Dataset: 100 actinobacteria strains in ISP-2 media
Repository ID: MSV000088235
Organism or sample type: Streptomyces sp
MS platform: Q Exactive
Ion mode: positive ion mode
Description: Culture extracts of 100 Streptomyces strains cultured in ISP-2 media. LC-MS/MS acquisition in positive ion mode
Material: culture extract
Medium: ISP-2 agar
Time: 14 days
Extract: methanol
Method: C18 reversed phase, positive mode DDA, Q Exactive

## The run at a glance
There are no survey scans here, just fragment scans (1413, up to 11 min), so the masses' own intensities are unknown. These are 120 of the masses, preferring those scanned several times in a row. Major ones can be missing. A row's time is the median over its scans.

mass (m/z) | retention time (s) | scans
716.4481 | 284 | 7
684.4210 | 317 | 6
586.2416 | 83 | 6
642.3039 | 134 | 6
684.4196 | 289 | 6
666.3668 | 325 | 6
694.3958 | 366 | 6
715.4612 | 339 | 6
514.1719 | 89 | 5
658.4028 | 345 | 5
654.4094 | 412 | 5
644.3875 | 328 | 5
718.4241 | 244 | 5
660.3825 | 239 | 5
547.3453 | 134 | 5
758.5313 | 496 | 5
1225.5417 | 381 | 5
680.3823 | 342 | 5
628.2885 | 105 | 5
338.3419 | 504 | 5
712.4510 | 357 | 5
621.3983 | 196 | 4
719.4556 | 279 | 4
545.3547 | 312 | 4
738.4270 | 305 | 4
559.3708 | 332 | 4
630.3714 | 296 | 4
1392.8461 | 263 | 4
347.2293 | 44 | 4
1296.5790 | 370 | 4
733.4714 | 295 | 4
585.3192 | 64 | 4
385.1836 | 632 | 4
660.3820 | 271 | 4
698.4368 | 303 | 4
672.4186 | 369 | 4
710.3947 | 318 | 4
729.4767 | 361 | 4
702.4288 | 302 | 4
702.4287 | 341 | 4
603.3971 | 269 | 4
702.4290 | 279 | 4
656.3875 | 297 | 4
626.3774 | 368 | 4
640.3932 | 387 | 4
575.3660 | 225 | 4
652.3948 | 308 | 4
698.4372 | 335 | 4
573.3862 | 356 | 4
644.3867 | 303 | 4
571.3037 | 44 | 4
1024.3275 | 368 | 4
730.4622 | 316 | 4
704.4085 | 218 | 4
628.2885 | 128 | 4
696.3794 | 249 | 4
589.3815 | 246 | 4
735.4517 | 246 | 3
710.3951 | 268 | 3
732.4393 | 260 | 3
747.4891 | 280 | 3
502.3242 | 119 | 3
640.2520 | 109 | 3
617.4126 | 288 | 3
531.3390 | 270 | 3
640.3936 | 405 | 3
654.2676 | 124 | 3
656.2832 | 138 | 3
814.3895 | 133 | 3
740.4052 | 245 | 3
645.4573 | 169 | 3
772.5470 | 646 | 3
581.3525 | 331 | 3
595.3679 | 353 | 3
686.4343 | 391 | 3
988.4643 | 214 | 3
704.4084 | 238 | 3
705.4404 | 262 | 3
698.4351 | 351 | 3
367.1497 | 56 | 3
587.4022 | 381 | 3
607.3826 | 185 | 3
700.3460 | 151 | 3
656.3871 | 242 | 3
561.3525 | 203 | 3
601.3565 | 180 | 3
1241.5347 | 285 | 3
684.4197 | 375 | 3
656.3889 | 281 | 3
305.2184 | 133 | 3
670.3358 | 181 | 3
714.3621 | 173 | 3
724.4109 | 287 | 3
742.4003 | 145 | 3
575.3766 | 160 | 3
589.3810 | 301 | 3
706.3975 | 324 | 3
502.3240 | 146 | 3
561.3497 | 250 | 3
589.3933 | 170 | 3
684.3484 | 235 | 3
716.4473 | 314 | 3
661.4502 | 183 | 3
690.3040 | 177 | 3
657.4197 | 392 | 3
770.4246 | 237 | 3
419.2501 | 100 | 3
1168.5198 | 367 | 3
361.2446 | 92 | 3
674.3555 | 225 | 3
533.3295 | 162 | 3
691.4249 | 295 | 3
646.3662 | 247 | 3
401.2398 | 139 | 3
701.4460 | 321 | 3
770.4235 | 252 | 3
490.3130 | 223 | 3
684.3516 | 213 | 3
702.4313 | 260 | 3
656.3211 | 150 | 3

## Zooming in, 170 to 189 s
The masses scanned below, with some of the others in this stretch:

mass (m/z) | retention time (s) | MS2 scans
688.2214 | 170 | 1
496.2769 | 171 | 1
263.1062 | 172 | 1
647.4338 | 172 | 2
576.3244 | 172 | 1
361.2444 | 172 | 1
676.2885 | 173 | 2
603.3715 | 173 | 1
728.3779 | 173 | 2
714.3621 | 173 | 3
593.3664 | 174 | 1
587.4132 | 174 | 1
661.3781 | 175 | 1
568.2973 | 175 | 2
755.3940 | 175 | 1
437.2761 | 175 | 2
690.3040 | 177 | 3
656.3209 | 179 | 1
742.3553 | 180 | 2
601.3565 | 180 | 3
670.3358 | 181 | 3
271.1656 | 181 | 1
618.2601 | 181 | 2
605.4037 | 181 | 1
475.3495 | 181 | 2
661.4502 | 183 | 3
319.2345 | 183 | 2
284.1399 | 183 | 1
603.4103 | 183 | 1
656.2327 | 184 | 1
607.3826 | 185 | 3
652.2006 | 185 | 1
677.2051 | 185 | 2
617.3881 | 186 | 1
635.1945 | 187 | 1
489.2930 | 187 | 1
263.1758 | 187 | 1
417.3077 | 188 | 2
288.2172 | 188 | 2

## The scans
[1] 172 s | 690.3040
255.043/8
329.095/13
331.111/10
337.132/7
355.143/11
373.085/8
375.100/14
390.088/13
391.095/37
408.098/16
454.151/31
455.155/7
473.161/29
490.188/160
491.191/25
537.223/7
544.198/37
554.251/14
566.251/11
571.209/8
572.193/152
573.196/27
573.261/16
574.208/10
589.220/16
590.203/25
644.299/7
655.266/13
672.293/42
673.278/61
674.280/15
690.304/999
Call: Precursor loses NH3 to 673.278, H2O to 672.293. No confident formula. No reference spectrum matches.

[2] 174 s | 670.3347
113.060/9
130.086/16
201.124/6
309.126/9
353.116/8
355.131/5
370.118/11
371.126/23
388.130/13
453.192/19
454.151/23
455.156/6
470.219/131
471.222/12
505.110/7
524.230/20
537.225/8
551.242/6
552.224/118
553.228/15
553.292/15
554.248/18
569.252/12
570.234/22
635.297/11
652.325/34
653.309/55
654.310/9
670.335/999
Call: Precursor loses NH3 to 653.309, H2O to 652.325. Small ions: 130.086 C6H12NO2+, 113.060 C6H9O2+. No confident formula. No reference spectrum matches.

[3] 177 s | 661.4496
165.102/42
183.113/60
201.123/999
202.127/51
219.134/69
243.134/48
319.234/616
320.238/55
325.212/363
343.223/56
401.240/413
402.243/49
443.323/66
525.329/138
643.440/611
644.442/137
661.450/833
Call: Precursor loses H2O to 643.440. No confident formula. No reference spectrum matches.

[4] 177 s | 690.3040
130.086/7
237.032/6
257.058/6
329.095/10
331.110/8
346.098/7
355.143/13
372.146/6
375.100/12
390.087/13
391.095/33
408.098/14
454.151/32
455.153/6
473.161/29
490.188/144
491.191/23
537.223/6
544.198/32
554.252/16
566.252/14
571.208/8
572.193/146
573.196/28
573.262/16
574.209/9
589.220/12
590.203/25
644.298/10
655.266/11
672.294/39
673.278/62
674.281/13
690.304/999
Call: Precursor loses NH3 to 673.278, H2O to 672.294. No confident formula. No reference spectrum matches.

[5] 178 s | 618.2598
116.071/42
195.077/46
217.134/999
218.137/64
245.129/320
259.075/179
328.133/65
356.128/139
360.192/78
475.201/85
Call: Likely formula C29H39N5O8S ([M+H]+, ion C29H40N5O8S+).
Chance of each structure for C29H39N5O8S [M+H]+:
CS(=O)CCC(NC(=O)C1CCC(=O)N1)C(=O)N1CCCC1C(=O)NC(Cc1ccccc1)C(=O)N1CCCC1C(=O)O (in silico) 14%
not listed 86%

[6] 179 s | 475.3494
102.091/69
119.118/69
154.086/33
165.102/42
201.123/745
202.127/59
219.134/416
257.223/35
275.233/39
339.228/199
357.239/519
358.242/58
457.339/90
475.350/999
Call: Likely formula C23H46N4O6 ([M+H]+, ion C23H47N4O6+).

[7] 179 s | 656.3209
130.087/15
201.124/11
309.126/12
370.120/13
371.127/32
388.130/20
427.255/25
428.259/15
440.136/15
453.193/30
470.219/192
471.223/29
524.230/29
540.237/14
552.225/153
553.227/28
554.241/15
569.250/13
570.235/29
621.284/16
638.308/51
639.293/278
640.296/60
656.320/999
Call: Precursor loses NH3 to 639.293. Small ions: 130.087 C6H12NO2+. Formula candidates: C31H50N3O10S+ 0.15. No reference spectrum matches.

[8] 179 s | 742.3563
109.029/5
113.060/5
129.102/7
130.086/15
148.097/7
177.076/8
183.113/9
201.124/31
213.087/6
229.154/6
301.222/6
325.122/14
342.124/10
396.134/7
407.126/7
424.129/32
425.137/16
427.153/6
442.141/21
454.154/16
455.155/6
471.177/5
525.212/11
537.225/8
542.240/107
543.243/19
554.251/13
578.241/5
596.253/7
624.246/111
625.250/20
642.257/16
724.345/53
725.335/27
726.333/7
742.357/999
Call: Precursor loses H2O to 724.345. Small ions: 148.097 C6H14NO3+, 130.086 C6H12NO2+, 129.102 C6H13N2O+. Formula candidates: C36H49FN7O9+ 0.85; C44H48N5O6+ 0.09. The first would be C36H48FN7O9 as [M+H]+. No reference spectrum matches.

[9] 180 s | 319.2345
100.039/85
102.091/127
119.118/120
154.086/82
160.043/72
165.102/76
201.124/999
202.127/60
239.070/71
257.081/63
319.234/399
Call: Likely formula C14H30N4O4 ([M+H]+, ion C14H31N4O4+).
Chance of each structure for C14H30N4O4 [M+H]+:
NCCCCCN(O)C(=O)CCC(=O)NCCCCCNO (in silico) 15%
NCCCCCN(O)C(=O)CCC(=O)N(O)CCCCCN (in silico) 6%
not listed 79%

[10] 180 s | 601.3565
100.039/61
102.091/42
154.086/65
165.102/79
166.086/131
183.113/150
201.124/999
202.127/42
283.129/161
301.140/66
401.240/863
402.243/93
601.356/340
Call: deferrioxamine E, C27H48N6O9, [M+H]+, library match (level 2). SMILES O=C1CCC(=O)N(O)CCCCCNC(=O)CCC(=O)N(O)CCCCCNC(=O)CCC(=O)N(O)CCCCCN1

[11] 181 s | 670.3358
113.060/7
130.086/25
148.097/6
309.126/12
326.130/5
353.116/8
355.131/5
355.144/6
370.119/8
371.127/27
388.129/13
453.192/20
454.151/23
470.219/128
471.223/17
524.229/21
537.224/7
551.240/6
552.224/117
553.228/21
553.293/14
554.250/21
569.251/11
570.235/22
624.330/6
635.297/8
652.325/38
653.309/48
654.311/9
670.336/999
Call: Precursor loses NH3 to 653.309, H2O to 652.325. Small ions: 130.086 C6H12NO2+, 113.060 C6H9O2+. Formula candidates: C38H49NNaO8+ 0.51; C35H48N3O10+ 0.15. The first would be C38H49NO8 as [M+Na]+. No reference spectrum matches.

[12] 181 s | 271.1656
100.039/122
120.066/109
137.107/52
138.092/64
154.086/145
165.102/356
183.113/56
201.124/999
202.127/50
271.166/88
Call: Likely formula C13H22N2O4 ([M+H]+, ion C13H23N2O4+).

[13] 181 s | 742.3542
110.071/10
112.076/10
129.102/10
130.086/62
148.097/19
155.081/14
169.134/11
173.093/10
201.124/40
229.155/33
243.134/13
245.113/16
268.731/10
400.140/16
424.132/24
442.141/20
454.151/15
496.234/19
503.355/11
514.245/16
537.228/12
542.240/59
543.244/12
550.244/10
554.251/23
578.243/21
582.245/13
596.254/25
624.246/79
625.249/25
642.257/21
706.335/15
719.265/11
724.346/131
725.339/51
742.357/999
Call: Precursor loses H2O to 724.346, 2 H2O to 706.335. Small ions: 169.134 C9H17N2O+, 148.097 C6H14NO3+, 130.086 C6H12NO2+, 129.102 C6H13N2O+, 112.076 C6H10NO+. Formula candidates: C38H52N3O12+ 0.25. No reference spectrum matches.

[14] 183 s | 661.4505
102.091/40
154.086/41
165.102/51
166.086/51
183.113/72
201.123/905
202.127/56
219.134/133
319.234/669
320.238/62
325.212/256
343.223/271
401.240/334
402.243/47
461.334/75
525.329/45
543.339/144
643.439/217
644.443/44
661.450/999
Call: Precursor loses H2O to 643.439. Small ions: 165.102 C9H13N2O+. Formula candidates: C31H61N6O9+ 0.45. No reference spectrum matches. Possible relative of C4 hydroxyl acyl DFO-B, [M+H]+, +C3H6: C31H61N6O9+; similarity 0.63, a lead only.

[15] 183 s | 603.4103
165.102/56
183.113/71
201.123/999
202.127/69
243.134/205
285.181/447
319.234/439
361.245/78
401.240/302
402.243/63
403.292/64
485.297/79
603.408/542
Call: Level 3: related to the [M+H]+ ion of deferoxamine, CC(=O)N(O)CCCCCNC(=O)CCC(=O)N(O)CCCCCNC(=O)CCC(=O)N(O)CCCCCN, with +C3H6 (+42.0470 Da). So [M+H]+ of C28H54N6O8. Treat the relationship as a lead only.

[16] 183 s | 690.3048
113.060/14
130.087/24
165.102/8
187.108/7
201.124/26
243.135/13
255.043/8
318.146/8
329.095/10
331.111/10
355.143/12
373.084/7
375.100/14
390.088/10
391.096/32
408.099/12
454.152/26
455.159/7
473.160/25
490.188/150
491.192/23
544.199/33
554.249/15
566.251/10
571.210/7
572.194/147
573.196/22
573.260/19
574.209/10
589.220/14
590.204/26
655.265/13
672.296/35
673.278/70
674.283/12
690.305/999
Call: Precursor loses NH3 to 673.278, H2O to 672.296. Small ions: 130.087 C6H12NO2+, 113.060 C6H9O2+. No confident formula. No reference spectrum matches.

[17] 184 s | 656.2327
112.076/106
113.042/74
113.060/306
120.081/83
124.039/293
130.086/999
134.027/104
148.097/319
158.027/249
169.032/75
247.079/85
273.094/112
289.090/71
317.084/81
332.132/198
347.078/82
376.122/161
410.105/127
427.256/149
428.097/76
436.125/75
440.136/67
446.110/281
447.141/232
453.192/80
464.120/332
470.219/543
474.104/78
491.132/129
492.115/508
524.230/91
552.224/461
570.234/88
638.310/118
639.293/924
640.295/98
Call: Small ions: 148.097 C6H14NO3+, 130.086 C6H12NO2+, 124.039 C6H6NO2+, 113.060 C6H9O2+, 112.076 C6H10NO+. No confident formula. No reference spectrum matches.

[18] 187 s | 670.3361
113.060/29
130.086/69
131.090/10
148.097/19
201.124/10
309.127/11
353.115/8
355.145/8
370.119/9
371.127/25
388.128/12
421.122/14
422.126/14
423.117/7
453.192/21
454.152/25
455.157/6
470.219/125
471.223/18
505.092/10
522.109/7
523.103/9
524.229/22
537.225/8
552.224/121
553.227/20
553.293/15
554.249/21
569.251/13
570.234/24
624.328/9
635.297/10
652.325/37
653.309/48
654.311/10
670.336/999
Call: Precursor loses NH3 to 653.309, H2O to 652.325. Small ions: 148.097 C6H14NO3+, 130.086 C6H12NO2+, 113.060 C6H9O2+. Formula candidates: C35H48N3O10+ 0.44. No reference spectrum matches.

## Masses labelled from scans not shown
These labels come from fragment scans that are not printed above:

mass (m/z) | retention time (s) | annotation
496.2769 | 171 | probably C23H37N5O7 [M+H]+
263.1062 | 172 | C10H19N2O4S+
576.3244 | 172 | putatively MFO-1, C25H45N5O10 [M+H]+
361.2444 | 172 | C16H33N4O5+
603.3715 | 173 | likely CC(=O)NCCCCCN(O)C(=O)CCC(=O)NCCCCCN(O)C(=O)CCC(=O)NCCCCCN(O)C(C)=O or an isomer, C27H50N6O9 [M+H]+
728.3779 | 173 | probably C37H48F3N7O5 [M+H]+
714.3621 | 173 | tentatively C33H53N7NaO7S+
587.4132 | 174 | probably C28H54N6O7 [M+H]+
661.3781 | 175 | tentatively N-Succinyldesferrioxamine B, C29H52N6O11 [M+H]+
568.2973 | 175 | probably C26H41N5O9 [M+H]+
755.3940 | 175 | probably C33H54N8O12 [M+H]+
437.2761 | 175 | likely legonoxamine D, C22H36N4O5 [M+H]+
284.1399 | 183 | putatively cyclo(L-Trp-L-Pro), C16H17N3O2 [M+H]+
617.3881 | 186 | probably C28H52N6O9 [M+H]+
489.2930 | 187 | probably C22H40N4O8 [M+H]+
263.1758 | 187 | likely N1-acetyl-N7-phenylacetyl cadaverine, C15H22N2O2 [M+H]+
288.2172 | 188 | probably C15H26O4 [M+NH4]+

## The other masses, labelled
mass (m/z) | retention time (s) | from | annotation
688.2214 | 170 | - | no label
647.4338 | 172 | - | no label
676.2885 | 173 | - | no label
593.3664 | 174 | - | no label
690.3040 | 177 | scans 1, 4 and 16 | no label
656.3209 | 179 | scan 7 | no label
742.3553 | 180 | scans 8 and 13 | no label
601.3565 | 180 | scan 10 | putatively deferrioxamine E, C27H48N6O9 [M+H]+
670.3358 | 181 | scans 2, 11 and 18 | no label
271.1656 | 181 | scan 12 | probably C13H22N2O4 [M+H]+
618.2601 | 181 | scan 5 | probably C29H39N5O8S [M+H]+
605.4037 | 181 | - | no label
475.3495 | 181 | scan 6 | probably C23H46N4O6 [M+H]+
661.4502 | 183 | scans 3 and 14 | no label
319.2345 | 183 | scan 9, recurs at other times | probably C14H30N4O4 [M+H]+ (perhaps background, or a peak's tail)
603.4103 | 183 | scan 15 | probably C28H54N6O8 [M+H]+
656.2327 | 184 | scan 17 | no label
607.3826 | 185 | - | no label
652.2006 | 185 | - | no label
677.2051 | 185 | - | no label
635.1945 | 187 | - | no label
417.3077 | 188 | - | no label